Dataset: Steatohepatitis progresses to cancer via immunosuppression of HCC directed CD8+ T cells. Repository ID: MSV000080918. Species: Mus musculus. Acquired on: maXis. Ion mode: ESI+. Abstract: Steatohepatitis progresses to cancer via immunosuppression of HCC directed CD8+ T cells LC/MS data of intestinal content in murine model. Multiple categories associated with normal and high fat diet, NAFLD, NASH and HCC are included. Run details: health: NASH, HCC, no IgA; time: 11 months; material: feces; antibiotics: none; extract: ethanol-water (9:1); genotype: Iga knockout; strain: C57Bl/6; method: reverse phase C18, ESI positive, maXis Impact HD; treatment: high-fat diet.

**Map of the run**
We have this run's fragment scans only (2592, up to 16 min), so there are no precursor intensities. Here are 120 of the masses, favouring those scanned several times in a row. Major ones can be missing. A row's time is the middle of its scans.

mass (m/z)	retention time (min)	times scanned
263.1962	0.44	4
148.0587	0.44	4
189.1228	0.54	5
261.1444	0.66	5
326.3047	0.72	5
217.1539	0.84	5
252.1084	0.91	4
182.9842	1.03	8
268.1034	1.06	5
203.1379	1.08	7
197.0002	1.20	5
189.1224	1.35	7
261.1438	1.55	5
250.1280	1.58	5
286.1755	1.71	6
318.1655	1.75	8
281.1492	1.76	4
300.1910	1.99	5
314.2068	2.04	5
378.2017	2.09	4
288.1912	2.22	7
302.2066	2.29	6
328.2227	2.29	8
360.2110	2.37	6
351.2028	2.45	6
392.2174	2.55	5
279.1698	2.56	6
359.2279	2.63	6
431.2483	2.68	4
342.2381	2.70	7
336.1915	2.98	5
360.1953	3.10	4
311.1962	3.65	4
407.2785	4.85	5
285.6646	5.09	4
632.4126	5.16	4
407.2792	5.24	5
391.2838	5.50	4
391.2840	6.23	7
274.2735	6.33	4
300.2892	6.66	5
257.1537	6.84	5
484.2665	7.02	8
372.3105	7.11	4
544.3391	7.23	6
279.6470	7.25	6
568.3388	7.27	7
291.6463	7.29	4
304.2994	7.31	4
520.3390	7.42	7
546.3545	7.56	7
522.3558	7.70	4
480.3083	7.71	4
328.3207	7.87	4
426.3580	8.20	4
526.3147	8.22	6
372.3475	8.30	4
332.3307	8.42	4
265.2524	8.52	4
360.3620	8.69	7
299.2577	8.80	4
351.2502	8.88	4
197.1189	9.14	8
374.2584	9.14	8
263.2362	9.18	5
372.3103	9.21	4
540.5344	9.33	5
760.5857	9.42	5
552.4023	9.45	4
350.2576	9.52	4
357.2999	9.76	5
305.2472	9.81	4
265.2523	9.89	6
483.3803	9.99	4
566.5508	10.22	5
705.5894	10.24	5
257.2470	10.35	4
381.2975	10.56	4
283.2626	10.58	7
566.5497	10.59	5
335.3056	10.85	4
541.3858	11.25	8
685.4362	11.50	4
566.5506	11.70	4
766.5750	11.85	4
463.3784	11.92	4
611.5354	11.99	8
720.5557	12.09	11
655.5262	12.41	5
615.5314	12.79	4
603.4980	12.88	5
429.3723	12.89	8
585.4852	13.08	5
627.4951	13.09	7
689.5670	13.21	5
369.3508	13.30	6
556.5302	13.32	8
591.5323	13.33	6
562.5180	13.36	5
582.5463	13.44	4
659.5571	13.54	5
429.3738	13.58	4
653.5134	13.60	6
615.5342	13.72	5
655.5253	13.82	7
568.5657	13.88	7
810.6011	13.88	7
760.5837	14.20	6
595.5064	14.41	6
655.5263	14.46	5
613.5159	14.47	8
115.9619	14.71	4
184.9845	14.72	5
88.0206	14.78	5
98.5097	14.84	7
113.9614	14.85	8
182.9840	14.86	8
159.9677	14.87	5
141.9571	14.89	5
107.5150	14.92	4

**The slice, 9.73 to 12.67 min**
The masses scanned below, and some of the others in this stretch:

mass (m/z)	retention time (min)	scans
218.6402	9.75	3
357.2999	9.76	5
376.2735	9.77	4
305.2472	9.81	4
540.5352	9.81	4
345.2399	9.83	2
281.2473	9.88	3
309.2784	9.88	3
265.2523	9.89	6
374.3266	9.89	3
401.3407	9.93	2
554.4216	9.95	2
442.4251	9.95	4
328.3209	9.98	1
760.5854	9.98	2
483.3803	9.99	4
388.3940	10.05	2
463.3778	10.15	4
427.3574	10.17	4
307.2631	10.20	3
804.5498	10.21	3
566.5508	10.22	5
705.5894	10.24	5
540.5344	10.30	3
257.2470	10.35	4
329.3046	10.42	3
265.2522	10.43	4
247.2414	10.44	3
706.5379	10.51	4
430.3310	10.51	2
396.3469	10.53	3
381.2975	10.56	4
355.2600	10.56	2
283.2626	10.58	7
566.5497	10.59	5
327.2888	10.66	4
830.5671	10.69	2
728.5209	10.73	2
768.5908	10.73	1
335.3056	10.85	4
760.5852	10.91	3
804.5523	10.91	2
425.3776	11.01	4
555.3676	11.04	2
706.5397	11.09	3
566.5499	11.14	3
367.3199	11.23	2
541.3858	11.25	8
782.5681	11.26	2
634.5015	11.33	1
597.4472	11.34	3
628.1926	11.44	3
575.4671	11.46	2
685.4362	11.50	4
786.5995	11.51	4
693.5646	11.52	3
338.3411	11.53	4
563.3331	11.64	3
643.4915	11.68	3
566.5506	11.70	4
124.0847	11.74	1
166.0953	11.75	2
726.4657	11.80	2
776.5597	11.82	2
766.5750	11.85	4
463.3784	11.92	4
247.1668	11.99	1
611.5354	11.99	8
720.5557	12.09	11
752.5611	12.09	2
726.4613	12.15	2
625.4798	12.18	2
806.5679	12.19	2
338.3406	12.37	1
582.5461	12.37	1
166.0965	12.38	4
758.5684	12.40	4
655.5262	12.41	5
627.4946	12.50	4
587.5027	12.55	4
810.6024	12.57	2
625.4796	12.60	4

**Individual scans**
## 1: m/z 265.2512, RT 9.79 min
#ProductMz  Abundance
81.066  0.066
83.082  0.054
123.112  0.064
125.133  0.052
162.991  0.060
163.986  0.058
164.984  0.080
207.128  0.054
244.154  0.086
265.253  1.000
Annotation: Ion formula probably C18H33O+.

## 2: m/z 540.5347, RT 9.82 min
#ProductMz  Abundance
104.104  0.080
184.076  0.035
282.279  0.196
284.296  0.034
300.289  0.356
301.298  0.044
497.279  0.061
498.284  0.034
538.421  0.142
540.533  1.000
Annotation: A weak lead: Cer 34:0;O2, C34H69NO3, [M+H]+. This scan alone may not settle the call.
Fragment ions:
  282.279 = C18H36NO+
  300.289 = C18H38NO2+
  540.533 = precursor

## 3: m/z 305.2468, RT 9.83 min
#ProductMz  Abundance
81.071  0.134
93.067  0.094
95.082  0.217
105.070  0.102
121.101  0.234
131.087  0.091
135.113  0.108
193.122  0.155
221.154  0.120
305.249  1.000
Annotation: Low-mass fragments fit 121.101 C9H13+. No confident formula. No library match.

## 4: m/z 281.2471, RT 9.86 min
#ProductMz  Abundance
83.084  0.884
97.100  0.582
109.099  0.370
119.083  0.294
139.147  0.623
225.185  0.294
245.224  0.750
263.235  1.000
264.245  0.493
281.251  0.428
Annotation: A weak lead: FA 18:2, C18H32O2, [M+H]+. Some main peaks are unassigned, so the spectrum may be mixed.

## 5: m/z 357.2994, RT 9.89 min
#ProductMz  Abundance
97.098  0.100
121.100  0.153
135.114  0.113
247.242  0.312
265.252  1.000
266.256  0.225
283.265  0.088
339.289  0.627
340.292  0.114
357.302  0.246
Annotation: The ion is C21H41O4+. This scan alone may not settle the call.
Fragment ions:
  121.100 = C9H13+
  247.242 = C18H31+
  265.252 = C18H33O+ (loss of C3H8O3)
  357.302 = precursor

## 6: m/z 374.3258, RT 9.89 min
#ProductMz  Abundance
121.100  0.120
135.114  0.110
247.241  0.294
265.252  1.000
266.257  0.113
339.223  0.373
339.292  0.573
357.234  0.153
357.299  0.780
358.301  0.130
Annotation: C21H44NO4+; most likely C21H40O4 as [M+NH4]+. No structure assigned. Likely class: Glycerolipids. This scan alone may not settle the call.
Fragment ions:
  121.100 = C9H13+
  247.241 = C18H31+
  265.252 = C18H33O+
  357.299 = C21H41O4+ (loss of NH3)

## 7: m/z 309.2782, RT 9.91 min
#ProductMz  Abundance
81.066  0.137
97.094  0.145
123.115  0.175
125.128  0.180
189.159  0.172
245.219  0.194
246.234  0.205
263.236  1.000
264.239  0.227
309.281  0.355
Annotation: The ion is C20H37O2+.

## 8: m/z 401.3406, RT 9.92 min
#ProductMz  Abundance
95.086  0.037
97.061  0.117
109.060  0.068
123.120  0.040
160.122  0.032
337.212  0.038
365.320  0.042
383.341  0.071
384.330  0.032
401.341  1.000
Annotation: Ion formula probably C27H45O2+.

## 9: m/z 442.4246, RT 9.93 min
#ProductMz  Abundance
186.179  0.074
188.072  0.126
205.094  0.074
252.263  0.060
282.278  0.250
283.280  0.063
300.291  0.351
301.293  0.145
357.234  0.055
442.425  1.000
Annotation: Ion formula probably C27H56NO3+.

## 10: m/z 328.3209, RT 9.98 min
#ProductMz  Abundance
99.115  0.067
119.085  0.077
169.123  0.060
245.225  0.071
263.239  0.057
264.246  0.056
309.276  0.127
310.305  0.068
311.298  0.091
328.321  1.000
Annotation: Ion formula probably C20H42NO2+.

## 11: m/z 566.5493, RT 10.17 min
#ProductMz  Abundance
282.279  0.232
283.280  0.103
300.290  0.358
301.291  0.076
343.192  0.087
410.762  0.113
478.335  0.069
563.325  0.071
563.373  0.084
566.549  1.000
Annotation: Ion formula probably C36H72NO3+.

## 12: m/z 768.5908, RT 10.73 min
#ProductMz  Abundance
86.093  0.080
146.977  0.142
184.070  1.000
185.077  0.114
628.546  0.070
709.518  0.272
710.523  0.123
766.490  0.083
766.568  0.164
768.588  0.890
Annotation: Ion formula probably C44H83NO7P+. This scan alone may not settle the call.

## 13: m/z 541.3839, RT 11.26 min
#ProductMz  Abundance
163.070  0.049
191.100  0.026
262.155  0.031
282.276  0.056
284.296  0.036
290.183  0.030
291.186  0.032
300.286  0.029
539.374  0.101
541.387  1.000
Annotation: Ion formula probably C32H54NaO5+. Another ion of the same compound would help confirm this.

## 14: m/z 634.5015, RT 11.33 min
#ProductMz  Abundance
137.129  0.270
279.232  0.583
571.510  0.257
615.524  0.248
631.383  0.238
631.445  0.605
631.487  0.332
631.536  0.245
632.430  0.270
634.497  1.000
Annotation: Ion formula probably C38H68NO6+.

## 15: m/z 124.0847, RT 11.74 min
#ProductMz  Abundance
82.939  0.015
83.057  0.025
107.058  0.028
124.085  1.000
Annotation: Ion formula probably C4H11N3Na+.
Fragment ions:
  83.057 = C2H8N2Na+ (loss of C2H3N)
  107.058 = C4H8N2Na+ (loss of NH3)
  124.085 = precursor

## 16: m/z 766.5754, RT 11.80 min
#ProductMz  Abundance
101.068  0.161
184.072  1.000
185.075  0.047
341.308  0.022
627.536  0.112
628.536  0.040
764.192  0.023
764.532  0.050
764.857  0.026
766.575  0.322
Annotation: Level 3: PC O-36:5 | C44H80NO7P | [M+H]+. Only the total of carbons and double bonds is known.
Fragment ions:
  184.072 = C5H15NO4P+
  628.536 = C37H75NO4P+
  766.575 = precursor

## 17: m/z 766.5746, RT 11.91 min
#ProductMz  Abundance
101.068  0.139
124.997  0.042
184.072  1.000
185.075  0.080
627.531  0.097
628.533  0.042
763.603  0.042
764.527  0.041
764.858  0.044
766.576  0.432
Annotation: ether phosphatidylcholine; PC O-36:5; C44H80NO7P; [M+H]+. Only the total of carbons and double bonds is known.
Fragment ions:
  184.072 = C5H15NO4P+
  627.531 = C41H71O4+
  766.576 = precursor

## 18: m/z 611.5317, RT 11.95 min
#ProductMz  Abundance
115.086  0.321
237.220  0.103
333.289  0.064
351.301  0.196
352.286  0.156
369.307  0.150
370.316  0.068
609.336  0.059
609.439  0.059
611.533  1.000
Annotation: The ion is C36H71N2O5+. This scan alone may not settle the call.

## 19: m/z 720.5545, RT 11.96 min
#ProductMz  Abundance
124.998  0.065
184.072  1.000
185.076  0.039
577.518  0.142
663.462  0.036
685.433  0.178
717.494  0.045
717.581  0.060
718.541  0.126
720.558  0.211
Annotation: [M+H]+ of PC 31:0, C39H78NO8P (rule-based lipid annotation). Only the total of carbons and double bonds is known.
Fragment ions:
  184.072 = C5H15NO4P+
  577.518 = C37H69O4+
  720.558 = precursor

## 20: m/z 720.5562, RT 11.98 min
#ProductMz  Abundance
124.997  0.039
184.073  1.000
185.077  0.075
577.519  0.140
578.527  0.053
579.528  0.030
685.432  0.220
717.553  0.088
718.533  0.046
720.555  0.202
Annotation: PC 31:0, C39H78NO8P, [M+H]+; phosphatidylcholine by its class-specific fragments.
Fragment ions:
  184.073 = C5H15NO4P+
  577.519 = C37H69O4+
  720.555 = precursor

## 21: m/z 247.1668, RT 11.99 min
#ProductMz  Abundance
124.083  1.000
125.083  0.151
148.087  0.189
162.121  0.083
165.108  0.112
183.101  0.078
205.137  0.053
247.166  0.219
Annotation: Ion formula probably C12H19N6+. This scan alone may not settle the call. Some main peaks are unassigned, so the spectrum may be mixed.

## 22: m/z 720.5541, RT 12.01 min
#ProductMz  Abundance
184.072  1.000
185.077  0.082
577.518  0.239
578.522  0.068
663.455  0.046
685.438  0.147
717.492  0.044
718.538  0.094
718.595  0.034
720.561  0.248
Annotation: Fragments are those of a phosphatidylcholine. Mass fits PC 31:0, C39H78NO8P, as [M+H]+.
Fragment ions:
  184.072 = C5H15NO4P+
  577.518 = C37H69O4+

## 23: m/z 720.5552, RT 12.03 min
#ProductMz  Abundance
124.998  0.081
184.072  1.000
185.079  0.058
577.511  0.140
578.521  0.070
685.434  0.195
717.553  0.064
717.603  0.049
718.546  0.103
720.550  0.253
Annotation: PC 31:0, C39H78NO8P, [M+H]+; phosphatidylcholine by its class-specific fragments.
Fragment ions:
  124.998 = C2H6O4P+
  184.072 = C5H15NO4P+
  185.079 = C9H13O4+
  578.521 = C33H73NO4P+
  720.550 = precursor

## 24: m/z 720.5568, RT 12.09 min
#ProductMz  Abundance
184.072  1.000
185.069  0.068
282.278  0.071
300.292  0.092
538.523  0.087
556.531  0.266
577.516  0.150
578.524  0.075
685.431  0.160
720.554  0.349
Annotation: PC 31:0, C39H78NO8P, [M+H]+; phosphatidylcholine by its class-specific fragments. Only the total of carbons and double bonds is known.
Fragment ions:
  184.072 = C5H15NO4P+
  282.278 = C18H36NO+
  577.516 = C37H69O4+
  578.524 = C33H73NO4P+
  720.554 = precursor

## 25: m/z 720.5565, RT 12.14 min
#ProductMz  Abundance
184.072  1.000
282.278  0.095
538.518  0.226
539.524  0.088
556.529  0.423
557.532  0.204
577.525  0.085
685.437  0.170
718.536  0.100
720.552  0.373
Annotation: Level 3: PC 31:0 | C39H78NO8P | [M+H]+.
Fragment ions:
  184.072 = C5H15NO4P+
  282.278 = C18H36NO+
  538.518 = C34H68NO3+
  556.529 = C34H70NO4+
  577.525 = C34H74O4P+
  720.552 = precursor

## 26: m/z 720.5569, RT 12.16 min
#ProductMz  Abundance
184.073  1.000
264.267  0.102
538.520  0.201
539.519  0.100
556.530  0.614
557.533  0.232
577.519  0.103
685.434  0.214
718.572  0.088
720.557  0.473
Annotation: phosphatidylcholine; PC 31:0; C39H78NO8P; [M+H]+.
Fragment ions:
  184.073 = C5H15NO4P+
  264.267 = C18H34N+
  577.519 = C37H69O4+
  720.557 = precursor

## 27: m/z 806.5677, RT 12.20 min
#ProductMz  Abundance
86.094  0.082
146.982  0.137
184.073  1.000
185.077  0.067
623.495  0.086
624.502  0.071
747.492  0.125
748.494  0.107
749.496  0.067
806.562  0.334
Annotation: Probably PC 38:6, C46H80NO8P, as [M+H]+.
Fragment ions:
  184.073 = C5H15NO4P+
  747.492 = C43H72O8P+ (loss of C3H9N)
  806.562 = precursor

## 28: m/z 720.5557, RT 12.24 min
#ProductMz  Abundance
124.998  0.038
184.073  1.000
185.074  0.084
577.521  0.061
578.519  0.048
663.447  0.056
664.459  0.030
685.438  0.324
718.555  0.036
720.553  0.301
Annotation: Level 3: PC 31:0 | C39H78NO8P | [M+H]+.
Fragment ions:
  184.073 = C5H15NO4P+
  720.553 = precursor

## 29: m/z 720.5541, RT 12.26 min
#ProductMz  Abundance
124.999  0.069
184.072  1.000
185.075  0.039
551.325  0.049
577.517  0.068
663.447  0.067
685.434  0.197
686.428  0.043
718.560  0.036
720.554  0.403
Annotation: phosphatidylcholine; PC 31:0; C39H78NO8P; [M+H]+. Sum composition; the individual chains are not resolved.
Fragment ions:
  124.999 = C2H6O4P+
  184.072 = C5H15NO4P+
  577.517 = C37H69O4+
  720.554 = precursor

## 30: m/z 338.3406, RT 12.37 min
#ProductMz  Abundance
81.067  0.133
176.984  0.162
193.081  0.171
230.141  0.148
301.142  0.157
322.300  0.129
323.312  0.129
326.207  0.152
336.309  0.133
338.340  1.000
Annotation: Ion formula probably C22H44NO+. This scan alone may not settle the call. Some main peaks are unassigned, so the spectrum may be mixed.

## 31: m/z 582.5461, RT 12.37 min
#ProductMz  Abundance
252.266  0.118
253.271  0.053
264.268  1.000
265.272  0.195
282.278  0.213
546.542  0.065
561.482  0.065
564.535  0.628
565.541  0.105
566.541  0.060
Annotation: Probably Cer 36:1;O3, C36H71NO4, as [M+H]+. This scan alone may not settle the call.
Fragment ions:
  252.266 = C17H34N+
  264.268 = C18H34N+
  282.278 = C18H36NO+

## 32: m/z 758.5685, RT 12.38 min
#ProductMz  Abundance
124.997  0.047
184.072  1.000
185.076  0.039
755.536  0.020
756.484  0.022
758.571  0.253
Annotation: Level 3: PC 34:2 | C42H80NO8P | [M+H]+. Sum composition; the individual chains are not resolved.
Fragment ions:
  184.072 = C5H15NO4P+
  758.571 = precursor

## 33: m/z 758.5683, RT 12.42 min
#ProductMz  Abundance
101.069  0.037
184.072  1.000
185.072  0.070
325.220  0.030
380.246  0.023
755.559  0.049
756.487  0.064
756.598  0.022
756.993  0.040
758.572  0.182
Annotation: Fragments are those of a phosphatidylcholine. Mass fits PC 34:2, C42H80NO8P, as [M+H]+. Only the total of carbons and double bonds is known.
Fragment ions:
  184.072 = C5H15NO4P+
  758.572 = precursor

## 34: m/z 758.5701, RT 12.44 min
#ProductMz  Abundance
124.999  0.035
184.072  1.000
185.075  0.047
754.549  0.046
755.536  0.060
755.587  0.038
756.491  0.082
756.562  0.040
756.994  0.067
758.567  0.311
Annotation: Fragments are those of a phosphatidylcholine. Mass fits PC 34:2, C42H80NO8P, as [M+H]+. Sum composition; the individual chains are not resolved.
Fragment ions:
  184.072 = C5H15NO4P+
  758.567 = precursor

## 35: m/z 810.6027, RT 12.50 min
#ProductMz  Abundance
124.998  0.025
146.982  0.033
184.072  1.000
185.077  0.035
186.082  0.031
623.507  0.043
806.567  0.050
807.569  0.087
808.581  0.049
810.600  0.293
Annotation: C46H85NO8P+; most likely C46H84NO8P as [M+H]+. No structure assigned.
Fragment ions:
  184.072 = C5H15NO4P+
  810.600 = precursor

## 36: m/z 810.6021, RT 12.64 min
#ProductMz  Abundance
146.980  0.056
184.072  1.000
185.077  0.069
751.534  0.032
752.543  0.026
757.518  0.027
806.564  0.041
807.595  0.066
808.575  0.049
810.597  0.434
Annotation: C46H85NO8P+; most likely C46H84NO8P as [M+H]+. No structure assigned. This scan alone may not settle the call.
Fragment ions:
  184.072 = C5H15NO4P+
  810.597 = precursor

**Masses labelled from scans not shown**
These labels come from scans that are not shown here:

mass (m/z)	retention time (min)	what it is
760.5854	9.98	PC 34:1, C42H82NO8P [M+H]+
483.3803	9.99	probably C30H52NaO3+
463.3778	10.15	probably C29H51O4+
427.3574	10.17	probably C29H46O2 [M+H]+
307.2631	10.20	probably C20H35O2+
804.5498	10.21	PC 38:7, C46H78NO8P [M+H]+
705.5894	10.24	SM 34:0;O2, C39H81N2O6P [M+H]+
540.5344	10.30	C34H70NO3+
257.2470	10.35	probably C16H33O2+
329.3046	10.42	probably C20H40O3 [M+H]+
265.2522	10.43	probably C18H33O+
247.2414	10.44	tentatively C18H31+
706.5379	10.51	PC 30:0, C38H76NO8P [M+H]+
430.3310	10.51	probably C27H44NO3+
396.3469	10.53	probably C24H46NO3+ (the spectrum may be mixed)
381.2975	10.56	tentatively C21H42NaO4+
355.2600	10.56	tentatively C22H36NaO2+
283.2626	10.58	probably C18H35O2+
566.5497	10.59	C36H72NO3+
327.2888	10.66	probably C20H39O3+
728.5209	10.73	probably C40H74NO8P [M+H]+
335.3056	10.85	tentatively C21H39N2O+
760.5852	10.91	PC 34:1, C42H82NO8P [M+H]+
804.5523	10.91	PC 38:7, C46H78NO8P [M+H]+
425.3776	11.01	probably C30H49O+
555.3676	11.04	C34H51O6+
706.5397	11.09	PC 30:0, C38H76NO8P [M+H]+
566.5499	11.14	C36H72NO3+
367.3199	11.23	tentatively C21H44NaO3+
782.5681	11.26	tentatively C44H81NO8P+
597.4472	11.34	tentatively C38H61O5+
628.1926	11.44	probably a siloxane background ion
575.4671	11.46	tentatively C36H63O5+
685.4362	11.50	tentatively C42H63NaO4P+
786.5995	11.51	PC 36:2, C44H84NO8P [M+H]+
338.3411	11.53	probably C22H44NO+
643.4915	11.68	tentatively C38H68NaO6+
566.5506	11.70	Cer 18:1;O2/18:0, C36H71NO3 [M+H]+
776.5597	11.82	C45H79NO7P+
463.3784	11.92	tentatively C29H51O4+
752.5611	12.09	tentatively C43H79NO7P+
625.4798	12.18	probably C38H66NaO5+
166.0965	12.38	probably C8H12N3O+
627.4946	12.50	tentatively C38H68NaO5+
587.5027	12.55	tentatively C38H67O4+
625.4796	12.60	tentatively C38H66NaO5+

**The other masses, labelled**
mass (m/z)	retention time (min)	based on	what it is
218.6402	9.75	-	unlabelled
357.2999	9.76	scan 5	probably C21H41O4+
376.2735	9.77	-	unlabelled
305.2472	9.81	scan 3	unlabelled
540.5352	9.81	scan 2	tentatively Cer 34:0;O2, C34H69NO3 [M+H]+
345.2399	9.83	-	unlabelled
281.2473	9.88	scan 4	tentatively FA 18:2, C18H32O2 [M+H]+ (the spectrum may be mixed)
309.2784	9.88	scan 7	probably C20H37O2+
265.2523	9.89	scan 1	tentatively C18H33O+
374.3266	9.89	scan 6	probably C21H40O4 [M+NH4]+
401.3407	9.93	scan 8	tentatively C27H45O2+
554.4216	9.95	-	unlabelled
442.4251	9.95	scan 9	tentatively C27H56NO3+
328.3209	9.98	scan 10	tentatively C20H42NO2+
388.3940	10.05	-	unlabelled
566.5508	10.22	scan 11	tentatively C36H72NO3+
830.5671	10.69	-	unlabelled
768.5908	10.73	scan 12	tentatively C44H83NO7P+
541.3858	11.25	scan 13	tentatively C32H54NaO5+
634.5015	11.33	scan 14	tentatively C38H68NO6+
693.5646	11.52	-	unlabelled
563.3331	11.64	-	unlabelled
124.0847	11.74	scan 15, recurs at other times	tentatively C4H11N3Na+ (perhaps background, or a peak's tail)
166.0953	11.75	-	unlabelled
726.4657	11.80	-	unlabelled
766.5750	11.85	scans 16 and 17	PC O-36:5, C44H80NO7P [M+H]+
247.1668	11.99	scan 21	tentatively C12H19N6+ (the spectrum may be mixed)
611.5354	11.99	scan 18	probably C36H71N2O5+
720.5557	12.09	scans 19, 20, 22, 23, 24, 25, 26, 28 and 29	PC 31:0, C39H78NO8P [M+H]+
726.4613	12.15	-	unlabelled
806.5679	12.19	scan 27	likely PC 38:6, C46H80NO8P [M+H]+
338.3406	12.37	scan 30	tentatively C22H44NO+ (the spectrum may be mixed)
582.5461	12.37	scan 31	likely Cer 36:1;O3, C36H71NO4 [M+H]+
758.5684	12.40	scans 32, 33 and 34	PC 34:2, C42H80NO8P [M+H]+
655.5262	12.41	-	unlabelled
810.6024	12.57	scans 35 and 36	probably C46H84NO8P [M+H]+